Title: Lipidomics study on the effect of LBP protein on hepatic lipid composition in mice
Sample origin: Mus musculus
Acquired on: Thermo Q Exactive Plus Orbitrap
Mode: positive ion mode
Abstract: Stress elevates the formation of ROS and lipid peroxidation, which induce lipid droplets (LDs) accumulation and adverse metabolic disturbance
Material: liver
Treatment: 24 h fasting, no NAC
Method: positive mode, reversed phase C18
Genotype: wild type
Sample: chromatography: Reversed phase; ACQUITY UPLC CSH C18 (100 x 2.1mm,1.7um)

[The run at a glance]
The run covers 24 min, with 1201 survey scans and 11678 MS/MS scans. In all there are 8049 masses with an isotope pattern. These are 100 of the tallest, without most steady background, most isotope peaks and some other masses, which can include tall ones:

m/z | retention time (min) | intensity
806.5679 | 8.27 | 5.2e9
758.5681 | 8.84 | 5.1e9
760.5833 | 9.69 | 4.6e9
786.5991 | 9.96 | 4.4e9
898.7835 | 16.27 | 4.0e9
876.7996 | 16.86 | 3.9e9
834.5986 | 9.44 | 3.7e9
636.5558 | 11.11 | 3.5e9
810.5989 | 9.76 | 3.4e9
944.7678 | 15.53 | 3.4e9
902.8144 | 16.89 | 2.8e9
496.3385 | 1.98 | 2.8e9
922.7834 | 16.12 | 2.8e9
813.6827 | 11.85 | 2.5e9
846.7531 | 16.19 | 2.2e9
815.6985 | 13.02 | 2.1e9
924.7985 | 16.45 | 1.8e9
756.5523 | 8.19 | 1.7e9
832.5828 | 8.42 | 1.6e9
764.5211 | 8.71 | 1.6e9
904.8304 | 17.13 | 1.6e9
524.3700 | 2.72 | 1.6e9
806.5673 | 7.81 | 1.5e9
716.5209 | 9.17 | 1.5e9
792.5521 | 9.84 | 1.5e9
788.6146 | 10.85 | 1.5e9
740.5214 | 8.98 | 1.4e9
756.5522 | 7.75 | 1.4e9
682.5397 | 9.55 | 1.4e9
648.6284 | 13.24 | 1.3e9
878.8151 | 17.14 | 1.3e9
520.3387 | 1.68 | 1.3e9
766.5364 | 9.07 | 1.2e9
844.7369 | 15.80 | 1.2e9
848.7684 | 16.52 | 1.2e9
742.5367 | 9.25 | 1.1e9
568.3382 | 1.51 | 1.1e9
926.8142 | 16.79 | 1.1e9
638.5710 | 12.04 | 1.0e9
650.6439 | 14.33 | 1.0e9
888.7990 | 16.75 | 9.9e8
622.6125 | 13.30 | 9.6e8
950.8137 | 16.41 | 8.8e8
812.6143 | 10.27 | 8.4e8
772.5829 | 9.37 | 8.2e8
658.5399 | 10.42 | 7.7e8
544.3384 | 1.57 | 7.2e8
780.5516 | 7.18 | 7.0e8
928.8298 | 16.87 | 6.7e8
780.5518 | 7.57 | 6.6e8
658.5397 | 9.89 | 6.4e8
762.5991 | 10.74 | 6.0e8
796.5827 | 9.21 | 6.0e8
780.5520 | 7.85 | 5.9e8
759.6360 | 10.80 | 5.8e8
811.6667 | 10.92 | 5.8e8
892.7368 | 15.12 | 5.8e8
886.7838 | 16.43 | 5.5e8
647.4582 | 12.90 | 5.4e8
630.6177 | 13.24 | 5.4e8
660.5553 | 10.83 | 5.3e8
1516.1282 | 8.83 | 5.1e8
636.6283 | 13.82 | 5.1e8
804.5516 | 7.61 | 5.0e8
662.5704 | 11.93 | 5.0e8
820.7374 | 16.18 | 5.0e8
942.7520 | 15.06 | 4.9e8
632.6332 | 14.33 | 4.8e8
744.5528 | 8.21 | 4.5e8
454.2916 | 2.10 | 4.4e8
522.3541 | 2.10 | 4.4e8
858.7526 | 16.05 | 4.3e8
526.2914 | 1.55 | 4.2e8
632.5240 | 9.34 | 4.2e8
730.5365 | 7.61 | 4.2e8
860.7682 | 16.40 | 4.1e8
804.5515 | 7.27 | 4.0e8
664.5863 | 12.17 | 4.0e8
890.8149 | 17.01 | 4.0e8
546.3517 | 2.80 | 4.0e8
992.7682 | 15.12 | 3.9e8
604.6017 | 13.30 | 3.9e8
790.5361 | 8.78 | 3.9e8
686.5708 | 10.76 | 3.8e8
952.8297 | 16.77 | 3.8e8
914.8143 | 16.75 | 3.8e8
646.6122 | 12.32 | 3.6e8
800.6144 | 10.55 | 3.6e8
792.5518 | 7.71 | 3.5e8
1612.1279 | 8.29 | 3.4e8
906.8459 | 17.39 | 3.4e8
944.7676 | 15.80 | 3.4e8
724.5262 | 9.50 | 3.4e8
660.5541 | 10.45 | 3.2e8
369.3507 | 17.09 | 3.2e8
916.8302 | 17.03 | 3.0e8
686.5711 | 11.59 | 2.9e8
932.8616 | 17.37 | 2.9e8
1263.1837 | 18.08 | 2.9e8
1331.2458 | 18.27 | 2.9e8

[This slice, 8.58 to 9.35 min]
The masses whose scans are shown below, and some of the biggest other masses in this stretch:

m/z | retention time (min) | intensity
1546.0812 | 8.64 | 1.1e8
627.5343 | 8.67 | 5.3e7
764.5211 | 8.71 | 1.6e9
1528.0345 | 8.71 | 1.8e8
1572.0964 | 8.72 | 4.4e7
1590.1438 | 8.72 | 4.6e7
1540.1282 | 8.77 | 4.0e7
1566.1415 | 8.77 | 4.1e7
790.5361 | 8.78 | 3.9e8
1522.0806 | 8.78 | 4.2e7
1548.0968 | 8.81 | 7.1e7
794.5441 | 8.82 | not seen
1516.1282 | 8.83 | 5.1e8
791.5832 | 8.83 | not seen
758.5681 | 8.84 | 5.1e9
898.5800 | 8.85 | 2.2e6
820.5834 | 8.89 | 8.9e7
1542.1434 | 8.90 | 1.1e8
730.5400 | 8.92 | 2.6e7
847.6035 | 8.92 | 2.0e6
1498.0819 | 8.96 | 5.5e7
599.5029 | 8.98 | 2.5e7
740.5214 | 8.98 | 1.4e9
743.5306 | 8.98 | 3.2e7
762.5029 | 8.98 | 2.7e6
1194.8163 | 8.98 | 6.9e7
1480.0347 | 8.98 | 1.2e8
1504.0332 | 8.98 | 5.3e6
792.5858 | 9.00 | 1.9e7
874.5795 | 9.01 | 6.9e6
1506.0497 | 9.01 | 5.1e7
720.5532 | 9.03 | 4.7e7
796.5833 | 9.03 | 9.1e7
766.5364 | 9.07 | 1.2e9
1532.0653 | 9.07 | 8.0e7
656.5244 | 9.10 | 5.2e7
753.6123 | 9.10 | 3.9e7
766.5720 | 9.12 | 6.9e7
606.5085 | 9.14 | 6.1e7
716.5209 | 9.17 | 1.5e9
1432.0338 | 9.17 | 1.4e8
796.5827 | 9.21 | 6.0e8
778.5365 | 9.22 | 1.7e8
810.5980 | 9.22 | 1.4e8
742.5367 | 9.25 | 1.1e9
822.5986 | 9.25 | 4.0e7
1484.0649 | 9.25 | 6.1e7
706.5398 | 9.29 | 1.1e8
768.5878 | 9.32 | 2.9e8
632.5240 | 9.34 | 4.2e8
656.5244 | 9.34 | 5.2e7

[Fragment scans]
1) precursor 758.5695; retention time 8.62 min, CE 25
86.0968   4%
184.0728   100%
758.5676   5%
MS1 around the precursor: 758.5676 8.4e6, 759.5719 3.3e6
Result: Lipid PC 34:2 (C42H80NO8P, [M+H]+); chains and positions are not fixed.
Annotated peaks: m/z 184.0728 C5H15NO4P+; m/z 758.5676 C42H81NO8P+ (precursor)

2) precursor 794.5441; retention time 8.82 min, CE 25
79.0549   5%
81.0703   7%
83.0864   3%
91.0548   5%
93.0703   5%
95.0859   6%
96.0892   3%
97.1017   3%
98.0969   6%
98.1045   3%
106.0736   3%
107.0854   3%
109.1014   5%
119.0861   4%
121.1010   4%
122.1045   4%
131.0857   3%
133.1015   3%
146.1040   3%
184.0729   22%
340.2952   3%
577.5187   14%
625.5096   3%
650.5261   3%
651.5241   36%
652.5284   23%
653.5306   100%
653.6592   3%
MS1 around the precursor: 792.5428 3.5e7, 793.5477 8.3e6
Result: Fragments with one fitting formula: 98.0969 C6H12N+, 95.0859 C7H11+, 91.0548 C7H7+, 81.0703 C6H9+.

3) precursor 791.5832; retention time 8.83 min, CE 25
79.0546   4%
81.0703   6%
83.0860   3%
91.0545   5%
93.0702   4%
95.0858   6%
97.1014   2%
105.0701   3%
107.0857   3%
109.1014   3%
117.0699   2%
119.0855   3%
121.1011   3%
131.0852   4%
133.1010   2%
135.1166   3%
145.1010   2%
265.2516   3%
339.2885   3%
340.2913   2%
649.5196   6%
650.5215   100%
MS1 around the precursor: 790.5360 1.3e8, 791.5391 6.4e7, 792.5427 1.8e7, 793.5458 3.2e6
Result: Fragments with one fitting formula: 95.0858 C7H11+, 81.0703 C6H9+.

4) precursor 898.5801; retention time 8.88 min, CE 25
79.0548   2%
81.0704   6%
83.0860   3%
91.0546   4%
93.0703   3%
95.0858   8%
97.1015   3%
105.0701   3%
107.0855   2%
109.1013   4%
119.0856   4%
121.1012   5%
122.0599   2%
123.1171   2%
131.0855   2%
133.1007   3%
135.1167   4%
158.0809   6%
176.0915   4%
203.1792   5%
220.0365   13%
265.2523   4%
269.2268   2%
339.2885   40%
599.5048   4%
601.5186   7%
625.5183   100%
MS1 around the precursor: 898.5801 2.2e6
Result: Fragments with one fitting formula: 95.0858 C7H11+, 81.0704 C6H9+.

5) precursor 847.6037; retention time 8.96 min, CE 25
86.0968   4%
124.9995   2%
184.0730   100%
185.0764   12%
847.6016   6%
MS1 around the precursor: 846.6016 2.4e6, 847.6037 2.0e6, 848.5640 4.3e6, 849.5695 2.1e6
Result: Tentative composition C49H85NO8P+.

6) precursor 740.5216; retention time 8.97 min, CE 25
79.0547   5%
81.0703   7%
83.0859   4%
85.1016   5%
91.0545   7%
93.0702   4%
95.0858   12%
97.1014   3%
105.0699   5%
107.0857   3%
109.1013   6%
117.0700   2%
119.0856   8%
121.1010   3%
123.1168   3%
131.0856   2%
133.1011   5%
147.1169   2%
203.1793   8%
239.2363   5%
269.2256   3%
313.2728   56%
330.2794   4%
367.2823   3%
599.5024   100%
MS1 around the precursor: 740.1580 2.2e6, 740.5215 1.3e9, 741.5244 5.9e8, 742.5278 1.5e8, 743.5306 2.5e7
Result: Fragments are those of a phosphatidylethanolamine. Mass fits PE 36:4, C41H74NO8P, as [M+H]+.
Annotated peaks: m/z 79.0547 C6H7+; m/z 81.0703 C6H9+; m/z 83.0859 C6H11+; m/z 85.1016 C6H13+; m/z 91.0545 C7H7+; m/z 95.0858 C7H11+; m/z 105.0699 C8H9+; m/z 109.1013 C8H13+; m/z 119.0856 C9H11+; m/z 133.1011 C10H13+; m/z 203.1793 C15H23+; m/z 239.2363 C16H31O+; m/z 313.2728 C19H37O3+; m/z 330.2794 C22H36NO+; m/z 599.5024 C39H67O4+

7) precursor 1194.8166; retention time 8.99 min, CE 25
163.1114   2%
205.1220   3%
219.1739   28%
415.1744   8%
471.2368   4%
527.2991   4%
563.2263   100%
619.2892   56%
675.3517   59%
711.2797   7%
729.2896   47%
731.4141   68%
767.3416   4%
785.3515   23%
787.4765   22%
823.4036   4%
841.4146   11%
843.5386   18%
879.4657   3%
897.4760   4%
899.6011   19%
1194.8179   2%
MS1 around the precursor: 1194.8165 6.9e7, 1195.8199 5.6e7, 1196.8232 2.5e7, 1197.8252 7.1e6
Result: Tentative composition C73H112NO12+.
Annotated peaks: m/z 219.1739 C15H23O+; m/z 415.1744 C23H27O7+; m/z 675.3517 C40H51O9+; m/z 729.2896 C41H45O12+; m/z 731.4141 C44H59O9+; m/z 785.3515 C45H53O12+; m/z 787.4765 C48H67O9+; m/z 841.4146 C49H61O12+; m/z 843.5386 C52H75O9+; m/z 899.6011 C56H83O9+; m/z 1194.8179 C73H112NO12+ (precursor)

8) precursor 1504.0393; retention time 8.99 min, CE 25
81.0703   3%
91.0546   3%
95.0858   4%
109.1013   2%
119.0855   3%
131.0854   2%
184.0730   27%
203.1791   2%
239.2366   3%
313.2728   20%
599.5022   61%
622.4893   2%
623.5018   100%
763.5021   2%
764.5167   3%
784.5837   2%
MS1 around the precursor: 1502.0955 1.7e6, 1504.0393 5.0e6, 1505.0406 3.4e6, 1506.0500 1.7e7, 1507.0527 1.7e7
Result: Tentative composition C84H149N2O16P2+. Another ion of the same compound would help confirm this. Some main peaks are unassigned, so the spectrum may be mixed.

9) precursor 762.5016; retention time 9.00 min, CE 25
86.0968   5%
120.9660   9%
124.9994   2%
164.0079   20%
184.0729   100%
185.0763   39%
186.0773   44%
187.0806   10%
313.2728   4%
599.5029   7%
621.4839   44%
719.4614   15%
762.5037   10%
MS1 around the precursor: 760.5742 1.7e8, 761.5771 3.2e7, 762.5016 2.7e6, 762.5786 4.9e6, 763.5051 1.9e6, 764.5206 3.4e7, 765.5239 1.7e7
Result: Tentative composition C41H74NNaO8P+. Class: Glycerophospholipids. The spectrum may be mixed.
Annotated peaks: m/z 86.0968 C5H12N+; m/z 164.0079 C2H8NNaO4P+; m/z 186.0773 C8H12NO4+; m/z 621.4839 C39H66NaO4+; m/z 719.4614 C39H69NaO8P+; m/z 762.5037 C41H74NNaO8P+ (precursor)

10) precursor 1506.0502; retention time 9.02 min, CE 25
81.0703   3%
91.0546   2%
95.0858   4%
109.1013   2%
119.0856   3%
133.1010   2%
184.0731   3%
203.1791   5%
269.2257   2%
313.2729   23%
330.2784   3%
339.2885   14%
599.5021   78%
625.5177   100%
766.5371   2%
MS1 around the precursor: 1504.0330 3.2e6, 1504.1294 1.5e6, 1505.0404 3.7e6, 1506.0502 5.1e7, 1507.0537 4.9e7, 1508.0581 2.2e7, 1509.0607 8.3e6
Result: Tentative composition C82H152N2NaO16P2+. Another ion of the same compound would help confirm this. Some main peaks are unassigned, so the spectrum may be mixed.

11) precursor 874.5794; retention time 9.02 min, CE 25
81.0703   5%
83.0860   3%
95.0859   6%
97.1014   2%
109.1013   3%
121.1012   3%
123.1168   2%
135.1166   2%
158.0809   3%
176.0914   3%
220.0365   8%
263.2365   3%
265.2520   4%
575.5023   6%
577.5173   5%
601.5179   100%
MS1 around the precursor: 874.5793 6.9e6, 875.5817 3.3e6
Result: Fragments with one fitting formula: 95.0859 C7H11+, 81.0703 C6H9+.

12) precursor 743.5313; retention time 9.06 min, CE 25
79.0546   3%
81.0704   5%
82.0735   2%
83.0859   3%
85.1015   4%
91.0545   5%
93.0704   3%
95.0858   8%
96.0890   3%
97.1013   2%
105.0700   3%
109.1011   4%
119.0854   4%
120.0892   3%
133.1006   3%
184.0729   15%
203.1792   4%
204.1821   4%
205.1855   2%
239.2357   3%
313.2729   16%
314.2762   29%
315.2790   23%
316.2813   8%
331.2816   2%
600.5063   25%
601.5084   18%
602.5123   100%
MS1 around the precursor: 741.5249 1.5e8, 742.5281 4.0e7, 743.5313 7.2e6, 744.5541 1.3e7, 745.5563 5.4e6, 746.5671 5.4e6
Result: Tentative composition C40H76N2O8P+. Another ion of the same compound would help confirm this.

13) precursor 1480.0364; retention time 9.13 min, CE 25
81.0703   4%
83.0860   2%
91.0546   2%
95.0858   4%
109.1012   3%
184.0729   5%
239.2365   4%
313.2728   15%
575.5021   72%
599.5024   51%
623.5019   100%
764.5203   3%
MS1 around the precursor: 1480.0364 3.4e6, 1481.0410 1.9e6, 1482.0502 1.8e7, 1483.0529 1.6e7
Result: Comes out with scan 6, and together they fit one molecule, C41H74NO8P, as [M+H]+ there and [2M+H]+ here. That would make the ion C82H149N2O16P2+.

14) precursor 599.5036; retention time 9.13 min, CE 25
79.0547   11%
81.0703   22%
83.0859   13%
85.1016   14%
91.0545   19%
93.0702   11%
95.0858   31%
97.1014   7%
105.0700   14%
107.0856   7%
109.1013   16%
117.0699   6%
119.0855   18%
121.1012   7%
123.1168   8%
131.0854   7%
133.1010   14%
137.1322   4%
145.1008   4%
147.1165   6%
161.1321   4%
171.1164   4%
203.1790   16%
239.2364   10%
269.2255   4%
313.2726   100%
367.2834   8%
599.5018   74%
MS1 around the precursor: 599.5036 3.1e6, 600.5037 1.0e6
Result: Tentative composition C39H67O4+.
Annotated peaks: m/z 79.0547 C6H7+; m/z 81.0703 C6H9+; m/z 83.0859 C6H11+; m/z 85.1016 C6H13+; m/z 91.0545 C7H7+; m/z 93.0702 C7H9+; m/z 95.0858 C7H11+; m/z 97.1014 C7H13+; m/z 105.0700 C8H9+; m/z 107.0856 C8H11+; m/z 109.1013 C8H13+; m/z 117.0699 C9H9+; m/z 119.0855 C9H11+; m/z 121.1012 C9H13+; m/z 123.1168 C9H15+; m/z 131.0854 C10H11+; m/z 133.1010 C10H13+; m/z 145.1008 C11H13+; m/z 147.1165 C11H15+; m/z 203.1790 C15H23+; m/z 239.2364 C16H31O+; m/z 367.2834 C22H39O4+; m/z 599.5018 C39H67O4+ (precursor)

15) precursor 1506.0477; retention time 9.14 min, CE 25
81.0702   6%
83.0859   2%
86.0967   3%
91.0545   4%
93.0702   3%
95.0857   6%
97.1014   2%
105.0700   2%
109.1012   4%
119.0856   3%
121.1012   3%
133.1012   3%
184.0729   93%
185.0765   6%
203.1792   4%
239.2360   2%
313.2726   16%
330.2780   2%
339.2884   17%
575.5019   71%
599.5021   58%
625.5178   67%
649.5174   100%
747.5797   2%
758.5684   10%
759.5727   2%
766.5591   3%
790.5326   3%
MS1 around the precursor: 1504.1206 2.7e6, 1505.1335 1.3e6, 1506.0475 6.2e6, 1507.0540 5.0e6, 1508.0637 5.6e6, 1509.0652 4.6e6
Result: Composition C82H152N2NaO16P2+; not identified further. Another ion of the same compound would help confirm this. Some main peaks are unassigned, so the spectrum may be mixed.

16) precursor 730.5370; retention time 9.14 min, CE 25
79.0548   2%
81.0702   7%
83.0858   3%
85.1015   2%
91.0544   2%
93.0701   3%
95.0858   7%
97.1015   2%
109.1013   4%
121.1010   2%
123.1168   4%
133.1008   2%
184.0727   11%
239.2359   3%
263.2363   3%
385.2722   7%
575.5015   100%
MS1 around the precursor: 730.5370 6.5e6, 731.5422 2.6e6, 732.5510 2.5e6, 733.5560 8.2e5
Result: Tentative composition C47H72NO5+. A better scan would help confirm this.

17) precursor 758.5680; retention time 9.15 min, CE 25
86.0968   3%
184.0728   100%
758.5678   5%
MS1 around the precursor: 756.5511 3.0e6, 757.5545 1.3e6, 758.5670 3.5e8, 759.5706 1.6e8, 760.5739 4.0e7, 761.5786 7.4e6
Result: Lipid PC 34:2 (C42H80NO8P, [M+H]+); chains and positions are not fixed.
Annotated peaks: m/z 184.0728 C5H15NO4P+; m/z 758.5678 C42H81NO8P+ (precursor)

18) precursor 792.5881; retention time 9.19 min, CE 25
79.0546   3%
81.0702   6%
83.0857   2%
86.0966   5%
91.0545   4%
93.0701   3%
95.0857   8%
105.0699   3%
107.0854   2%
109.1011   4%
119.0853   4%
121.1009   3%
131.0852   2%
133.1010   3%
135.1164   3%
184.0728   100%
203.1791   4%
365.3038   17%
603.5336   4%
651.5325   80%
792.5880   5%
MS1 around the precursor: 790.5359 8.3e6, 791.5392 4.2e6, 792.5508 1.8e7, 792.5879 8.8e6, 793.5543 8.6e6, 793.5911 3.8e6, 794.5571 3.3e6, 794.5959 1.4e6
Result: A weak lead: PC O-38:6, C46H82NO7P, [M+H]+. The spectrum may be mixed.
Annotated peaks: m/z 81.0702 C6H9+; m/z 86.0966 C5H12N+; m/z 95.0857 C7H11+; m/z 109.1011 C8H13+; m/z 184.0728 C5H15NO4P+; m/z 603.5336 C39H71O4+; m/z 651.5325 C36H76O7P+; m/z 792.5880 C46H83NO7P+ (precursor)

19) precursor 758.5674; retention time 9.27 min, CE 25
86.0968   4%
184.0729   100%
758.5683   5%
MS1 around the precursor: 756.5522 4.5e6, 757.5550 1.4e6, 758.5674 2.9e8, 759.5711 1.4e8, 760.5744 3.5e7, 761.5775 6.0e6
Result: Lipid PC 34:2 (C42H80NO8P, [M+H]+); chains and positions are not fixed.
Annotated peaks: m/z 184.0729 C5H15NO4P+; m/z 758.5683 C42H81NO8P+ (precursor)

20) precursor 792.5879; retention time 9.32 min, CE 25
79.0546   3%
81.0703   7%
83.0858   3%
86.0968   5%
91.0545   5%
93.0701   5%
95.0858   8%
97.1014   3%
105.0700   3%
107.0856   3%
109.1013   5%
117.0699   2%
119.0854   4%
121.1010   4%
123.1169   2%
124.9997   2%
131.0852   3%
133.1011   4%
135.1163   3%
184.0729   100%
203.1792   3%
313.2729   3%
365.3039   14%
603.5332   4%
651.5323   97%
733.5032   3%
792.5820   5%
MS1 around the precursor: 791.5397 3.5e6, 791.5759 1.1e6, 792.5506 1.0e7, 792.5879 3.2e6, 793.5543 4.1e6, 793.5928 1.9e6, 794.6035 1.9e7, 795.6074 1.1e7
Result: A weak lead: PC O-38:6, C46H82NO7P, [M+H]+. The spectrum may be mixed.
Annotated peaks: m/z 81.0703 C6H9+; m/z 86.0968 C5H12N+; m/z 91.0545 C7H7+; m/z 93.0701 C7H9+; m/z 95.0858 C7H11+; m/z 109.1013 C8H13+; m/z 121.1010 C9H13+; m/z 184.0729 C5H15NO4P+; m/z 603.5332 C39H71O4+; m/z 651.5323 C36H76O7P+

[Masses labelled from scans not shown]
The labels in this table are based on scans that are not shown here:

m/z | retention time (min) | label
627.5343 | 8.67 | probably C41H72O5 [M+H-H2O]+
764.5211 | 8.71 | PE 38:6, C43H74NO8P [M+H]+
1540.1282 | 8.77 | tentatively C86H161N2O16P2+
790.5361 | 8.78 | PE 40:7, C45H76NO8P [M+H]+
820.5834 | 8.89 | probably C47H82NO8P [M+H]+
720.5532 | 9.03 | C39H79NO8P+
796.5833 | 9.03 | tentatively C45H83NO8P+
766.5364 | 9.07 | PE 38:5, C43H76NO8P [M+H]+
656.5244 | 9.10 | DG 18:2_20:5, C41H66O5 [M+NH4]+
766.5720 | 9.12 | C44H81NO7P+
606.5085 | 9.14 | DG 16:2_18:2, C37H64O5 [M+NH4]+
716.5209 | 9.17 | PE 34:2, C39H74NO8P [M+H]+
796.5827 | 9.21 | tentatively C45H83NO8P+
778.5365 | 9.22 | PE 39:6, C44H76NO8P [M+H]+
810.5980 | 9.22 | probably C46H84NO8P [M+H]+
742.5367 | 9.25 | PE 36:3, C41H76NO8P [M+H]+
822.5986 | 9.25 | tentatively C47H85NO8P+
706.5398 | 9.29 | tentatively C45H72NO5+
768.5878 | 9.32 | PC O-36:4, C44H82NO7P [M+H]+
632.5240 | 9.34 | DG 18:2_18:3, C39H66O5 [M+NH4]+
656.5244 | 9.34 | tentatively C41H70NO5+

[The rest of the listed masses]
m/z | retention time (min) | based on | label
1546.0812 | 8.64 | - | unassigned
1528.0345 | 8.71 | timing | probably [2M+H]+ of the molecule that gives 764.5211 (PE 38:6)
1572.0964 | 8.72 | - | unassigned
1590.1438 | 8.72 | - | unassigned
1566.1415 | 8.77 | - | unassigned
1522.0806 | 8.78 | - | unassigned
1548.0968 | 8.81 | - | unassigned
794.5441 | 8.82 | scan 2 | unassigned
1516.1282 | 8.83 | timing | probably [2M+H]+ of the molecule that gives 758.5681 (PC 34:2)
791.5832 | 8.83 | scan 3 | unassigned
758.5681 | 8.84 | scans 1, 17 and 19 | PC 34:2, C42H80NO8P [M+H]+
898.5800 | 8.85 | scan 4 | unassigned
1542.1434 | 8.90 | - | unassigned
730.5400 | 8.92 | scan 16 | tentatively C47H72NO5+
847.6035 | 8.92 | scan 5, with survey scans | probably an isotope peak of 846.5997
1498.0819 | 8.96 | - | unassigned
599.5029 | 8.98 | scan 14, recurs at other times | tentatively C39H67O4+ (perhaps background, or a peak's tail)
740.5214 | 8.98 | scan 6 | PE 36:4, C41H74NO8P [M+H]+
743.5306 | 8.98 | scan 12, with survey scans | probably an isotope peak of 740.5214, and not the ion that its scan alone suggests
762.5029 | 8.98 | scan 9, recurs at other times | tentatively C41H74NNaO8P+ (the spectrum may be mixed) (perhaps background, or a peak's tail)
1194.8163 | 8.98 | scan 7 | tentatively C73H112NO12+
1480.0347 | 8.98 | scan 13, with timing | probably [2M+H]+ of the molecule that gives 740.5214 (PE 36:4)
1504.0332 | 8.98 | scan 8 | tentatively C84H149N2O16P2+ (the spectrum may be mixed)
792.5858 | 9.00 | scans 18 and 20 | tentatively PC O-38:6, C46H82NO7P [M+H]+ (the spectrum may be mixed)
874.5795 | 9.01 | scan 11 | unassigned
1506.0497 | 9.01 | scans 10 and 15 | tentatively C82H152N2NaO16P2+ (the spectrum may be mixed)
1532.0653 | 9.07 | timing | probably [2M+H]+ of the molecule that gives 766.5364 (PE 38:5)
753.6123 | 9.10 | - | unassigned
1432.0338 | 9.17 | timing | probably [2M+H]+ of the molecule that gives 716.5209 (PE 34:2)
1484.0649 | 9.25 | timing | probably [2M+H]+ of the molecule that gives 742.5367 (PE 36:3)

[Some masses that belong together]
- At 8.71 min, 2 masses probably come from one molecule, PE 38:6 (C43H74NO8P): 764.5211 [M+H]+ and 1528.0345 [2M+H]+.
- At 8.84 min, 2 masses probably come from one molecule, PC 34:2 (C42H80NO8P): 758.5681 [M+H]+ and 1516.1282 [2M+H]+.
- At 8.98 min, 2 masses probably come from one molecule, PE 36:4 (C41H74NO8P): 740.5214 [M+H]+ and 1480.0347 [2M+H]+.
- At 9.07 min, 2 masses probably come from one molecule, PE 38:5 (C43H76NO8P): 766.5364 [M+H]+ and 1532.0653 [2M+H]+.
- At 9.17 min, 2 masses probably come from one molecule, PE 34:2 (C39H74NO8P): 716.5209 [M+H]+ and 1432.0338 [2M+H]+.
- At 9.25 min, 2 masses probably come from one molecule, PE 36:3 (C41H76NO8P): 742.5367 [M+H]+ and 1484.0649 [2M+H]+.